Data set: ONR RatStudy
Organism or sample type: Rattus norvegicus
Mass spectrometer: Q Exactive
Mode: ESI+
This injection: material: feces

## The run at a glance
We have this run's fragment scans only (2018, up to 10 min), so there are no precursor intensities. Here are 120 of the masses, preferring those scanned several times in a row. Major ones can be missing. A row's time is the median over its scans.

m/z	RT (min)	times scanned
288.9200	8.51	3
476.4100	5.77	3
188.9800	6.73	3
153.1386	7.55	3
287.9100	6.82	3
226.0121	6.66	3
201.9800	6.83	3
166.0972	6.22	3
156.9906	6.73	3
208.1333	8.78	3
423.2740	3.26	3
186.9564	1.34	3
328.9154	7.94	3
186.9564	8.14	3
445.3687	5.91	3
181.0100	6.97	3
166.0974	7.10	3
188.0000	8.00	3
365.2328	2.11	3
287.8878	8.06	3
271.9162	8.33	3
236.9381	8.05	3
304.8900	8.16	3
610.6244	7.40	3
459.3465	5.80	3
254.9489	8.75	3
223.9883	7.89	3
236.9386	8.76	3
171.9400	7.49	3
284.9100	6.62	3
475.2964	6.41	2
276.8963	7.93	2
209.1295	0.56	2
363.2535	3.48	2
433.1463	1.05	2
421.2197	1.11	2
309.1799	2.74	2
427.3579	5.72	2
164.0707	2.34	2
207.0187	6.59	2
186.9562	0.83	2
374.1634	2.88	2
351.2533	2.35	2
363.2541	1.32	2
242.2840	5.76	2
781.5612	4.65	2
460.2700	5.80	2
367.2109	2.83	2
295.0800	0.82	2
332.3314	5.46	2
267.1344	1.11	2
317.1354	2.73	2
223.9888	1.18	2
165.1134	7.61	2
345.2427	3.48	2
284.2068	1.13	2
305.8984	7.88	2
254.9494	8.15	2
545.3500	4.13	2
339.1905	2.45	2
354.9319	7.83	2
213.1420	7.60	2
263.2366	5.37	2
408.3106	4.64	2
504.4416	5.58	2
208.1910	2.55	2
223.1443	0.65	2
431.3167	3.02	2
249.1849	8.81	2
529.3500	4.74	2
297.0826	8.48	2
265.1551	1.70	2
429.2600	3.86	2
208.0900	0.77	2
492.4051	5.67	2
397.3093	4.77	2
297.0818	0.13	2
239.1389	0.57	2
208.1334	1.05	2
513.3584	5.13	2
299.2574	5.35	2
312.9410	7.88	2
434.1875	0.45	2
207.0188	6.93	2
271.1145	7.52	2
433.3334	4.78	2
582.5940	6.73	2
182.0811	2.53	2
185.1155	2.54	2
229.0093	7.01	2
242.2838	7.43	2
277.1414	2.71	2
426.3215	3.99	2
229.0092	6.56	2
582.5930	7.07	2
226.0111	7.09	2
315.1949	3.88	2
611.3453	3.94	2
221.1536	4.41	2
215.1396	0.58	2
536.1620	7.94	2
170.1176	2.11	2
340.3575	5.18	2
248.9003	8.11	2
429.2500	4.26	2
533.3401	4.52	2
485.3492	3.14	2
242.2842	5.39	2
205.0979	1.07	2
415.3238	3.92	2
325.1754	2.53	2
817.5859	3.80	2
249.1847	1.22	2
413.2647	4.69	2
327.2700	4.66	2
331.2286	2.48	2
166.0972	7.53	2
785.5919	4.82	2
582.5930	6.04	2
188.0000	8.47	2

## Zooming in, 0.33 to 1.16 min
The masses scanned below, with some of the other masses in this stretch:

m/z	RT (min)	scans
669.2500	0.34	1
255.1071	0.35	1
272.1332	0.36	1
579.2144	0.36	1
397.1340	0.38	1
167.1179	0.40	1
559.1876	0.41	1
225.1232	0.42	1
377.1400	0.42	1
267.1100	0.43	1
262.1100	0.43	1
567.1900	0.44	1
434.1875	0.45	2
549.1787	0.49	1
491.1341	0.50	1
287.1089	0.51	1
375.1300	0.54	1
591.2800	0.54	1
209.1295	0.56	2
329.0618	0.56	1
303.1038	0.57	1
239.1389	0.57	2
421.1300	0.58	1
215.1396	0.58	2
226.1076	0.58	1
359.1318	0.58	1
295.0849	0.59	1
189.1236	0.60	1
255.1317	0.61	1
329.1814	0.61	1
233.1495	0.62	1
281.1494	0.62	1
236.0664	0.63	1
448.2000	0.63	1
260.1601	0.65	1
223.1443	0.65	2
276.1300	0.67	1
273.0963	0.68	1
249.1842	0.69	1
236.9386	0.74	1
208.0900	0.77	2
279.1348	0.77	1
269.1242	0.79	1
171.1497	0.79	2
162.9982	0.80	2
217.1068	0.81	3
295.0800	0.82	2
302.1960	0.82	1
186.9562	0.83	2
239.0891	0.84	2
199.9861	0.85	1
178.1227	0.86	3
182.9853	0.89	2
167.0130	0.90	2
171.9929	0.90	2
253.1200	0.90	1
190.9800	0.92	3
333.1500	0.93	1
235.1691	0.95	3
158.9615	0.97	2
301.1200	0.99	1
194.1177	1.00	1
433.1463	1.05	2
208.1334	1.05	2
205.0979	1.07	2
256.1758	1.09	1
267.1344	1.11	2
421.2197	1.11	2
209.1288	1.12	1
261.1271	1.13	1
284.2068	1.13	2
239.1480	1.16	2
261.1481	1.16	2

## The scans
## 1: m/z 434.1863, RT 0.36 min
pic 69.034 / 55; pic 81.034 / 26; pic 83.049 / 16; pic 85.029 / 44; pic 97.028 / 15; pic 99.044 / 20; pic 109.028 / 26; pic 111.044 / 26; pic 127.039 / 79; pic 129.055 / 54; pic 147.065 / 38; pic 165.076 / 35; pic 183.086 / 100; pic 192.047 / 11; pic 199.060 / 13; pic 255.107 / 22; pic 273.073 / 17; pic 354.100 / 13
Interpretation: Likely formula C15H28O13 ([M+NH4]+, ion C15H32NO13+). Estimated probability 0.98.
Peak formulas, by exact mass:
m/z 69.034 C4H5O+
m/z 81.034 C5H5O+
m/z 83.049 C5H7O+
m/z 85.029 C4H5O2+
m/z 97.028 C5H5O2+
m/z 99.044 C5H7O2+
m/z 109.028 C6H5O2+
m/z 111.044 C6H7O2+
m/z 127.039 C6H7O3+
m/z 129.055 C6H9O3+
m/z 147.065 C6H11O4+
m/z 165.076 C6H13O5+
m/z 183.086 C6H15O6+
m/z 199.060 C9H11O5+
m/z 255.107 C9H19O8+ loss of C6H13NO5

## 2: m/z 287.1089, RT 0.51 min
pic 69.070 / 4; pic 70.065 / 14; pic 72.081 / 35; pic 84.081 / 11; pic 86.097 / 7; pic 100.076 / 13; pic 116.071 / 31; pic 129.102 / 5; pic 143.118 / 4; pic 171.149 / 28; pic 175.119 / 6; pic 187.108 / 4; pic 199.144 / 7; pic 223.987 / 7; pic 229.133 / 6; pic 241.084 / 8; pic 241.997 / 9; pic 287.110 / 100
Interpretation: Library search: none. No confident formula. Fragments with one fitting formula: 86.097 C5H12N+, 84.081 C5H10N+, 72.081 C4H10N+, 70.065 C4H8N+, 69.070 C5H9+. Commonly read as 86.097 (leucine or isoleucine immonium), 84.081 (lysine or pipecolate immonium), 70.065 (proline immonium), though other structures fit.

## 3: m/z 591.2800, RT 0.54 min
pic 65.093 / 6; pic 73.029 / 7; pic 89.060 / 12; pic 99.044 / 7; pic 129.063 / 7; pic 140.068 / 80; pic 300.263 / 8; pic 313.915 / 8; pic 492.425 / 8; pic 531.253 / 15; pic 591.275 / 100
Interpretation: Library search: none. No confident formula. Fragments with one fitting formula: 89.060 C4H9O2+, 73.029 C3H5O2+. Commonly read as 89.060 (polyethylene glycol unit), though other structures fit.

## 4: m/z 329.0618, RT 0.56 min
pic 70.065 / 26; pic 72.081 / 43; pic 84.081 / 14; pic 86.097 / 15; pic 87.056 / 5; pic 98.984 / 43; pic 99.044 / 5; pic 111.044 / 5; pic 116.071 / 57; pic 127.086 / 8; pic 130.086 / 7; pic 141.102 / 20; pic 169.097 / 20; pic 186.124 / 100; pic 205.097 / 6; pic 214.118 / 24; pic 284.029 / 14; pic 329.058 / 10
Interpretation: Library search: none. No confident formula. Fragments with one fitting formula: 116.071 C5H10NO2+, 87.056 C3H7N2O+, 86.097 C5H12N+, 84.081 C5H10N+, 72.081 C4H10N+, 70.065 C4H8N+. Commonly read as 86.097 (leucine or isoleucine immonium), 70.065 (proline immonium), though other structures fit.

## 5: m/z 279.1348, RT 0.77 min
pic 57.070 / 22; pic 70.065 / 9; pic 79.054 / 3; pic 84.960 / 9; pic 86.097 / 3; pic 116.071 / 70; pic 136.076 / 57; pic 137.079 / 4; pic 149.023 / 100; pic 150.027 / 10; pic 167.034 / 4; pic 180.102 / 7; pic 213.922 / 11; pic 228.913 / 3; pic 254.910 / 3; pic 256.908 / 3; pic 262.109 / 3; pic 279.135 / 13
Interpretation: Likely formula C14H18N2O4 ([M+H]+, ion C14H19N2O4+). Estimated probability 0.96. Likely class: Carboxylic acids and derivatives.
Peak formulas, by exact mass:
m/z 57.070 C4H9+
m/z 70.065 C4H8N+
m/z 116.071 C5H10NO2+ loss of C9H9NO2
m/z 136.076 C8H10NO+ loss of C6H9NO3
m/z 149.023 C8H5O3+ loss of C6H14N2O
m/z 180.102 C10H14NO2+ loss of C4H5NO2
m/z 279.135 C14H19N2O4+ (precursor)

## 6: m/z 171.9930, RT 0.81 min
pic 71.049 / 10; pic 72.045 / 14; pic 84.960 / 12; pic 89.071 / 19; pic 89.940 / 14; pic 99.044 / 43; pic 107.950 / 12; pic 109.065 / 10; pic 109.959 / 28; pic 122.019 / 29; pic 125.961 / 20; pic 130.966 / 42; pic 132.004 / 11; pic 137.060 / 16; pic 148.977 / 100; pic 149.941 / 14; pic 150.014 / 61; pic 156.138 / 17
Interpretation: Reads as inorganic or metal-containing ion. A better scan would help confirm this. Estimated probability 0.78.

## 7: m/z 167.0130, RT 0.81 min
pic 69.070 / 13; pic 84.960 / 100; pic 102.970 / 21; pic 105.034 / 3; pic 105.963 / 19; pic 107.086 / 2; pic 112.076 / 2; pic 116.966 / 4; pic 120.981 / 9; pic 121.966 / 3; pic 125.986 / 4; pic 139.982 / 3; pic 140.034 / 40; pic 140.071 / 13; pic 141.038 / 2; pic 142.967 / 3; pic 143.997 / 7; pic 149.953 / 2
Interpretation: Reads as inorganic or metal-containing ion. A better scan would help confirm this. Estimated probability 0.78.

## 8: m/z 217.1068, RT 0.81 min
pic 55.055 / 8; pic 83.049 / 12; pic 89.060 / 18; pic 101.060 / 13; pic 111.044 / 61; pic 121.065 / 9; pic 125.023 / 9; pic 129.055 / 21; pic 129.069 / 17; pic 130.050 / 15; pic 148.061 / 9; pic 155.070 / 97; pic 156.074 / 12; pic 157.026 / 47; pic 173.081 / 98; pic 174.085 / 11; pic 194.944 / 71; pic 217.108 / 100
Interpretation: [M+H]+ of C10H16O5; a weak lead is Lactone G (AA-DEG), O=C1CCCCC(=O)OCCOCCO1 or something close to it. Estimated probability 0.58.
Peak formulas, by exact mass:
m/z 55.055 C4H7+ loss of C6H10O5
m/z 83.049 C5H7O+ loss of C5H10O4
m/z 89.060 C4H9O2+ loss of C6H8O3
m/z 101.060 C5H9O2+ loss of C5H8O3
m/z 111.044 C6H7O2+ loss of C4H10O3
m/z 121.065 C8H9O+
m/z 129.055 C6H9O3+ loss of C4H8O2
m/z 155.070 C8H11O3+ loss of C2H6O2
m/z 173.081 C8H13O4+ loss of C2H4O
m/z 217.108 C10H17O5+ (precursor)
Candidates for C10H16O5 [M+H]+, with the chance of each:
Lactone G (AA-DEG), O=C1CCCCC(=O)OCCOCCO1, p=37%
none of these, p=63%

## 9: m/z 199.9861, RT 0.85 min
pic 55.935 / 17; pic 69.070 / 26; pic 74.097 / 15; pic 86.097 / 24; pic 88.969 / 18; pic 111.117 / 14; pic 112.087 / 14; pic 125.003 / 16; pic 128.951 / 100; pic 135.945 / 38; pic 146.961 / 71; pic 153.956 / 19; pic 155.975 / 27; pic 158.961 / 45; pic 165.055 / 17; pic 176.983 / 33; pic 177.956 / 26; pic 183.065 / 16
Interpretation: Reads as inorganic or metal-containing ion. Estimated probability 0.80.

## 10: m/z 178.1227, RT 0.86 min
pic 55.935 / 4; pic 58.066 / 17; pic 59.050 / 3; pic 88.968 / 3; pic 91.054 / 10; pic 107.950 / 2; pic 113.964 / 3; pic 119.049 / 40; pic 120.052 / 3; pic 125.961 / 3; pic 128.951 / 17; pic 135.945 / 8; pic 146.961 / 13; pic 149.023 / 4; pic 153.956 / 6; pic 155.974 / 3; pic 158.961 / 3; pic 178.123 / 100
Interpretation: Tentatively trimethyl(phenacyl)azanium, C[N+](C)(C)CC(=O)c1ccccc1 (C11H16NO, [M]+). Estimated probability 0.61.
Peak formulas, by exact mass:
m/z 58.066 C3H8N+ loss of C8H8O
m/z 59.050 C3H7O+ loss of C8H9N
m/z 91.054 C7H7+ loss of C4H9NO
m/z 119.049 C8H7O+ loss of C3H9N
m/z 178.123 C11H16NO+ (precursor)
Candidates for C11H16NO [M]+, with the chance of each:
trimethyl(phenacyl)azanium, C[N+](C)(C)CC(=O)c1ccccc1, p=61%
none of these, p=39%

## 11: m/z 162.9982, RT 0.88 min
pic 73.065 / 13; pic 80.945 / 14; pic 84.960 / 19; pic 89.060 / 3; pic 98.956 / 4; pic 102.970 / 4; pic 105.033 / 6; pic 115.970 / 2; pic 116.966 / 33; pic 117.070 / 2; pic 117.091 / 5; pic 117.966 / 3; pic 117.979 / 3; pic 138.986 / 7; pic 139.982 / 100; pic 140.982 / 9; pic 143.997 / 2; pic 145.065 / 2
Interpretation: Reads as inorganic or metal-containing ion. Estimated probability 0.80.

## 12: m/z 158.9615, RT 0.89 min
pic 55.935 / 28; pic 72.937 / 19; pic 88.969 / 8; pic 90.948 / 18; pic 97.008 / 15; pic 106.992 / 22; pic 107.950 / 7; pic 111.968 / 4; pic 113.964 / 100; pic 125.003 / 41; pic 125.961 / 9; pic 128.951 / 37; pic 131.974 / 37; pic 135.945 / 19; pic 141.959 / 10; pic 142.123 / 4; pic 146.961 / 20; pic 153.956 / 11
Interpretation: Reads as salt cluster ion. Estimated probability 0.80.

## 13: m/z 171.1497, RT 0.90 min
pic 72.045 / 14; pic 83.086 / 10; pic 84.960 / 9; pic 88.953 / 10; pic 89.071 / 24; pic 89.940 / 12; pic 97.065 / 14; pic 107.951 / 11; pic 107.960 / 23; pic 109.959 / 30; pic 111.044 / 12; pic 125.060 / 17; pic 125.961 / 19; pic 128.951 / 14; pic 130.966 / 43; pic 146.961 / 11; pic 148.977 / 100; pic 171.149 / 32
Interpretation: Tentative composition C9H19N2O+. Some main peaks are unassigned, so the spectrum may be mixed.

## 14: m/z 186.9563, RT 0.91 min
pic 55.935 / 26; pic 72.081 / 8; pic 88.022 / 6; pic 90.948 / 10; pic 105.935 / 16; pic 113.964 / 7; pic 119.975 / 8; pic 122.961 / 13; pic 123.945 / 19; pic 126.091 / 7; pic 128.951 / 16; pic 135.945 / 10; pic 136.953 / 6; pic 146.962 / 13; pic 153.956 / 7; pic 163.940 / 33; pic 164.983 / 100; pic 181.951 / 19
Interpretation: Reads as inorganic or metal-containing ion. Estimated probability 0.80.

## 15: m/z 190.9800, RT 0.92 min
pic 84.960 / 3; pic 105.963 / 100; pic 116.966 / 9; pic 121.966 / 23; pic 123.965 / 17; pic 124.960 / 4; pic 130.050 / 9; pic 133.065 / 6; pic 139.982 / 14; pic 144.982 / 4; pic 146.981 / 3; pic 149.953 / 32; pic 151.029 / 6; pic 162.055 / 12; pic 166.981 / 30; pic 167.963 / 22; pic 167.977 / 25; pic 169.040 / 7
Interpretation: Reads as inorganic or metal-containing ion. Estimated probability 0.80.

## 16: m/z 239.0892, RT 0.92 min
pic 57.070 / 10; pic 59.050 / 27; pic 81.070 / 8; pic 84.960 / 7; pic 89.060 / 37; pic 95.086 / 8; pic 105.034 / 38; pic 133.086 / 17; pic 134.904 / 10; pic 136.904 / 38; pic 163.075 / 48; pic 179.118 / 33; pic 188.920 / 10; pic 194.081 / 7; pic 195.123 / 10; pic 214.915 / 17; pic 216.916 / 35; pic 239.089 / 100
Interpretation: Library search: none. No confident formula. Fragments with one fitting formula: 95.086 C7H11+, 89.060 C4H9O2+, 81.070 C6H9+, 59.050 C3H7O+, 57.070 C4H9+. Commonly read as 89.060 (polyethylene glycol unit), though other structures fit.

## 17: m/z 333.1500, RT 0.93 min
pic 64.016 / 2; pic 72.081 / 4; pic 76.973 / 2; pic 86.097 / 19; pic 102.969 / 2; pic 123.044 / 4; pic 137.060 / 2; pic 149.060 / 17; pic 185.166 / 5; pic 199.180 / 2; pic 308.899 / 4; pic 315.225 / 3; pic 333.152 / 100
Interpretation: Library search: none. No confident formula. Fragments with one fitting formula: 86.097 C5H12N+, 72.081 C4H10N+. Commonly read as 86.097 (leucine or isoleucine immonium), though other structures fit.

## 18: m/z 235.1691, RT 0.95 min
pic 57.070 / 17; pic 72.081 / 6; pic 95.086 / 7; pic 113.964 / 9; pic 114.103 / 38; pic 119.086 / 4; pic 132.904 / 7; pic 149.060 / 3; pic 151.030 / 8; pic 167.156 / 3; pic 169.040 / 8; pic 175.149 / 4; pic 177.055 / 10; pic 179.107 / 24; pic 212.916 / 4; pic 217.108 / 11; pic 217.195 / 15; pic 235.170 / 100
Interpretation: Likely formula C15H22O2 ([M+H]+, ion C15H23O2+).

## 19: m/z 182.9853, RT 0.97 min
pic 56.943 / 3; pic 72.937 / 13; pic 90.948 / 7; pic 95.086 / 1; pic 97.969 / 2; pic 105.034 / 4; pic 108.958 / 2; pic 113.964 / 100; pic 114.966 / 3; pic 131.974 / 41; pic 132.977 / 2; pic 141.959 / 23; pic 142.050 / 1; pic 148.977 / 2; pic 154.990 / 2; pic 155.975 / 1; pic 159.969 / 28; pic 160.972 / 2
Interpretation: Reads as inorganic or metal-containing ion. Estimated probability 0.80.

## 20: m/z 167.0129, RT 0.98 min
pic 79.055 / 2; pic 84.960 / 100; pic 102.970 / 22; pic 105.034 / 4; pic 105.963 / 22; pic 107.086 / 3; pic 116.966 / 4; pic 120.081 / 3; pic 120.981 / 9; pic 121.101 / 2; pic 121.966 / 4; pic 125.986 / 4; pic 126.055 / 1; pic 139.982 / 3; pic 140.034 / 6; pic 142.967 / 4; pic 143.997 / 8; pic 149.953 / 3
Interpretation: Reads as inorganic or metal-containing ion. Estimated probability 0.80.

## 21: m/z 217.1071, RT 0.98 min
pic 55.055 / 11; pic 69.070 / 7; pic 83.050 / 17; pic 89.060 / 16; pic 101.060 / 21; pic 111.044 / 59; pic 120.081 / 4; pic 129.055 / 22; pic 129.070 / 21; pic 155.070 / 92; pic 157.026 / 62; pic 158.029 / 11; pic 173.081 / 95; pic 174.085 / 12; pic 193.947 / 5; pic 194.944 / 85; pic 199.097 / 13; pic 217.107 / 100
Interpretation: [M+H]+ of C10H16O5; a weak lead is Lactone G (AA-DEG), O=C1CCCCC(=O)OCCOCCO1 or something close to it. Estimated probability 0.51.
Peak formulas, by exact mass:
m/z 55.055 C4H7+ loss of C6H10O5
m/z 69.070 C5H9+ loss of C5H8O5
m/z 83.050 C5H7O+ loss of C5H10O4
m/z 89.060 C4H9O2+ loss of C6H8O3
m/z 101.060 C5H9O2+ loss of C5H8O3
m/z 111.044 C6H7O2+ loss of C4H10O3
m/z 129.055 C6H9O3+ loss of C4H8O2
m/z 155.070 C8H11O3+ loss of C2H6O2
m/z 173.081 C8H13O4+ loss of C2H4O
m/z 199.097 C10H15O4+ loss of H2O
m/z 217.107 C10H17O5+ (precursor)
Candidates for C10H16O5 [M+H]+, with the chance of each:
Lactone G (AA-DEG), O=C1CCCCC(=O)OCCOCCO1, p=46%
none of these, p=54%

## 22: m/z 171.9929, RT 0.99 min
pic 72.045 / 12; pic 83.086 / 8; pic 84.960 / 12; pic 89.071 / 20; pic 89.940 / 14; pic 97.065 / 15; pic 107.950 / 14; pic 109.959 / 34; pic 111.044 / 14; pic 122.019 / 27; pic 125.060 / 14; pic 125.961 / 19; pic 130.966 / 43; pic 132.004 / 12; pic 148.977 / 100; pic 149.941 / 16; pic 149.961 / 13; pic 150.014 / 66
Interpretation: Reads as inorganic or metal-containing ion. A better scan would help confirm this. Estimated probability 0.78.

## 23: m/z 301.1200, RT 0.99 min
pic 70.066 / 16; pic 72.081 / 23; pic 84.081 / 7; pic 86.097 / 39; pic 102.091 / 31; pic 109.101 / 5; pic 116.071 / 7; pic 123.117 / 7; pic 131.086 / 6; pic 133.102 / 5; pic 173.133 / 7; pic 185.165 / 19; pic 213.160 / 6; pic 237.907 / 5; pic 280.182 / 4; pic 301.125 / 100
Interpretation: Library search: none. Candidate ion formulas, none certain: C13H21N2O4S+, score 0.10. Fragments with one fitting formula: 173.133 C13H17+, 133.102 C10H13+, 131.086 C10H11+, 123.117 C9H15+, 116.071 C5H10NO2+, 109.101 C8H13+, 86.097 C5H12N+, 84.081 C5H10N+, 72.081 C4H10N+, 70.066 C4H8N+. Commonly read as 86.097 (leucine or isoleucine immonium), 84.081 (lysine or pipecolate immonium), 70.066 (proline immonium), though other structures fit.

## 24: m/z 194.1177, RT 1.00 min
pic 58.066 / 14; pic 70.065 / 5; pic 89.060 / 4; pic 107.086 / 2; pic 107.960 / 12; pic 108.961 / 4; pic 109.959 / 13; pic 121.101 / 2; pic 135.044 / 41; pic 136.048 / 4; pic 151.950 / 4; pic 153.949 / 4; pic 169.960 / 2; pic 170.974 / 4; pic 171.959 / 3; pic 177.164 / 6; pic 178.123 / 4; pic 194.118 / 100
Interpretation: Likely formula C11H15NO2 ([M+H]+, ion C11H16NO2+). Estimated probability 0.89.
Peak formulas, by exact mass:
m/z 58.066 C3H8N+ loss of C8H8O2
m/z 70.065 C4H8N+ loss of C7H8O2
m/z 107.086 C8H11+ loss of C3H5NO2
m/z 121.101 C9H13+ loss of C2H3NO2
m/z 135.044 C8H7O2+ loss of C3H9N
m/z 194.118 C11H16NO2+ (precursor)

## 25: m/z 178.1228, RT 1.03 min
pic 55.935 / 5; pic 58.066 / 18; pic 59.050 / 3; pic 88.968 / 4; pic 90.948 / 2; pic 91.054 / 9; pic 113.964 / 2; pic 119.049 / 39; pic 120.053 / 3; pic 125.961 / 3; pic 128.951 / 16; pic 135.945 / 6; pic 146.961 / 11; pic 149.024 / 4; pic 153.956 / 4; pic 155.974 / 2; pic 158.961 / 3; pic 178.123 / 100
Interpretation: Tentatively trimethyl(phenacyl)azanium, C[N+](C)(C)CC(=O)c1ccccc1 (C11H16NO, [M]+). Estimated probability 0.62.
Peak formulas, by exact mass:
m/z 58.066 C3H8N+ loss of C8H8O
m/z 59.050 C3H7O+ loss of C8H9N
m/z 91.054 C7H7+ loss of C4H9NO
m/z 119.049 C8H7O+ loss of C3H9N
m/z 178.123 C11H16NO+ (precursor)
Candidates for C11H16NO [M]+, with the chance of each:
trimethyl(phenacyl)azanium, C[N+](C)(C)CC(=O)c1ccccc1, p=62%
none of these, p=38%

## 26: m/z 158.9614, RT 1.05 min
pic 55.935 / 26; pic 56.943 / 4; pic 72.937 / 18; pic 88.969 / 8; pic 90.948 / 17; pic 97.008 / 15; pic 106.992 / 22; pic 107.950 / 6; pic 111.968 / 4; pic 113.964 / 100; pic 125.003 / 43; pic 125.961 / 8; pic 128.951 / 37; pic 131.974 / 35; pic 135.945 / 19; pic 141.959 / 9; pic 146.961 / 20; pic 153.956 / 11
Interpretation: Reads as salt cluster ion. Estimated probability 0.80.

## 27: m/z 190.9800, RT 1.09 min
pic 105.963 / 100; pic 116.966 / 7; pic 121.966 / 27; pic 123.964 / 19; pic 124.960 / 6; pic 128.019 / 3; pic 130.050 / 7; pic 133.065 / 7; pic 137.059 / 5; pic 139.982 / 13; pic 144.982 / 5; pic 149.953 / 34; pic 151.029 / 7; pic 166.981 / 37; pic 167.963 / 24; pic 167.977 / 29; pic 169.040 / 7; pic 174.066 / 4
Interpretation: Reads as inorganic or metal-containing ion. Estimated probability 0.80.

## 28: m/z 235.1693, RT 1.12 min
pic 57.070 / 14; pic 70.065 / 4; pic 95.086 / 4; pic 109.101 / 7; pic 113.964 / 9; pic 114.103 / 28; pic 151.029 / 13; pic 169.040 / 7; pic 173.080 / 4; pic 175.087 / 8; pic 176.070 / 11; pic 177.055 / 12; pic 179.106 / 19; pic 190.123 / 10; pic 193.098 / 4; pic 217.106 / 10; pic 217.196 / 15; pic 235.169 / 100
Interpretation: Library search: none. No confident formula. Precursor loses C4H8 to 179.106. Fragments with one fitting formula: 109.101 C8H13+, 95.086 C7H11+, 70.065 C4H8N+, 57.070 C4H9+.

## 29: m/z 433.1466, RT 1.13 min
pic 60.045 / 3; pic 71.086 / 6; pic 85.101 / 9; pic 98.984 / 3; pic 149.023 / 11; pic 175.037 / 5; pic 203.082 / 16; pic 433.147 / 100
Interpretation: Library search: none. No confident formula. Fragments with one fitting formula: 85.101 C6H13+, 71.086 C5H11+, 60.045 C2H6NO+.

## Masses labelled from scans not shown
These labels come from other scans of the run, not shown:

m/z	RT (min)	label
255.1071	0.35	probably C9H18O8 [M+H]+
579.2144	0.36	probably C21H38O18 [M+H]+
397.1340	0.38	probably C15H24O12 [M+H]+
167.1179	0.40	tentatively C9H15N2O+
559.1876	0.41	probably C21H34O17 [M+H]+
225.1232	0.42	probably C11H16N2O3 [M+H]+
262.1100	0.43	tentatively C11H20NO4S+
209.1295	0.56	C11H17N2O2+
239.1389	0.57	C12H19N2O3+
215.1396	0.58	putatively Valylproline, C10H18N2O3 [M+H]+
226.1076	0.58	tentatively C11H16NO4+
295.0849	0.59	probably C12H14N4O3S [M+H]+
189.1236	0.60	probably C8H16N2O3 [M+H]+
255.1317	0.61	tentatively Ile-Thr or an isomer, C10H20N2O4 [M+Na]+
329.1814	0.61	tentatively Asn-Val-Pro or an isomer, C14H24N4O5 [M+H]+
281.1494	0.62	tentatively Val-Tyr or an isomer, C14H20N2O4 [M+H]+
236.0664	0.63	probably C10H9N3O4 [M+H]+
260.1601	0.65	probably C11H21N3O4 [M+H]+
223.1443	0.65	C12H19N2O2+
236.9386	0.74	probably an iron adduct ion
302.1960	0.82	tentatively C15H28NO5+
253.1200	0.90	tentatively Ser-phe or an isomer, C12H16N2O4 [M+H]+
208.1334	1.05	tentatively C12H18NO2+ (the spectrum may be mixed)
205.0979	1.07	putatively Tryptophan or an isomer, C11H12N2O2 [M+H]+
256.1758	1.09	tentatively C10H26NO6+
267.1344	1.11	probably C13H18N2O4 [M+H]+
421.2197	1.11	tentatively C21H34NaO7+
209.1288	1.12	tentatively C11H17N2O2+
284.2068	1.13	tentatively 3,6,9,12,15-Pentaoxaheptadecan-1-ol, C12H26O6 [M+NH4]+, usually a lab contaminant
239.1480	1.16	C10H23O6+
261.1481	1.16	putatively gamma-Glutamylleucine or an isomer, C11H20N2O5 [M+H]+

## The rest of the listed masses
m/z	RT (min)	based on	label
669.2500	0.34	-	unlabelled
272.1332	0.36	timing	probably [M+NH4]+ of the molecule that gives 255.1071 (C9H18O8)
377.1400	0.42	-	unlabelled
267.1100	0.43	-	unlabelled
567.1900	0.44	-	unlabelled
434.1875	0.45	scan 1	probably C15H28O13 [M+NH4]+
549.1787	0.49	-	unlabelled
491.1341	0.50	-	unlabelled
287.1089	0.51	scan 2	unlabelled
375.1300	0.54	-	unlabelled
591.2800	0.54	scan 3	unlabelled
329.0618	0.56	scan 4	unlabelled
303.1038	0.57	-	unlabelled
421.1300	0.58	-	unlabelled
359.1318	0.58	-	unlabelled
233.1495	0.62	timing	probably [M+H]+ of the molecule that gives 255.1317 (tentatively Ile-Thr or an isomer)
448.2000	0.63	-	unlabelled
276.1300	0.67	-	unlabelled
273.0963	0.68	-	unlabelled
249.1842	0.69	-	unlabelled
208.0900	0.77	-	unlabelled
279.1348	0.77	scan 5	probably C14H18N2O4 [M+H]+
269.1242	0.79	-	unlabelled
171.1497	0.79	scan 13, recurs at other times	tentatively C9H19N2O+ (the spectrum may be mixed) (perhaps background, or a peak's tail)
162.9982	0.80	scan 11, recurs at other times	probably an inorganic or metal-containing ion (perhaps background, or a peak's tail)
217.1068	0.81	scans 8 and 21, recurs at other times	tentatively Lactone G (AA-DEG) or an isomer, C10H16O5 [M+H]+, usually a lab contaminant (perhaps background, or a peak's tail)
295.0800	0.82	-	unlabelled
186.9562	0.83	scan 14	probably an inorganic or metal-containing ion
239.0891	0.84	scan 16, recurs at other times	unlabelled (perhaps background, or a peak's tail)
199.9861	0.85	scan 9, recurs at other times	probably an inorganic or metal-containing ion (perhaps background, or a peak's tail)
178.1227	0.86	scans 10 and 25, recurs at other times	tentatively trimethyl(phenacyl)azanium, C11H16NO [M]+ (perhaps background, or a peak's tail)
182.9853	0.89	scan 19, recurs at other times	probably an inorganic or metal-containing ion (perhaps background, or a peak's tail)
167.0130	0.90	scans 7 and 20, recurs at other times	probably an inorganic or metal-containing ion (perhaps background, or a peak's tail)
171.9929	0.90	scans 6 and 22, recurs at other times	probably an inorganic or metal-containing ion (perhaps background, or a peak's tail)
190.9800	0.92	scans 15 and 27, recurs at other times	probably an inorganic or metal-containing ion (perhaps background, or a peak's tail)
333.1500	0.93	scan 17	unlabelled
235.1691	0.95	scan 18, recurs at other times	probably C15H22O2 [M+H]+ (perhaps background, or a peak's tail)
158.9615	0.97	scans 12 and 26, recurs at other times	probably a salt cluster ion (perhaps background, or a peak's tail)
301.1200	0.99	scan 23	unlabelled
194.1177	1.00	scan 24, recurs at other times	probably C11H15NO2 [M+H]+ (perhaps background, or a peak's tail)
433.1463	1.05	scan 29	unlabelled
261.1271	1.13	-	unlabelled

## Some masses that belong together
- At 0.35 min, 2 masses probably come from one molecule, C9H18O8: 255.1071 [M+H]+ and 272.1332 [M+NH4]+.
- At 0.61 min, 2 masses probably come from one molecule, tentatively Ile-Thr or an isomer (C10H20N2O4): 255.1317 [M+Na]+ and 233.1495 [M+H]+.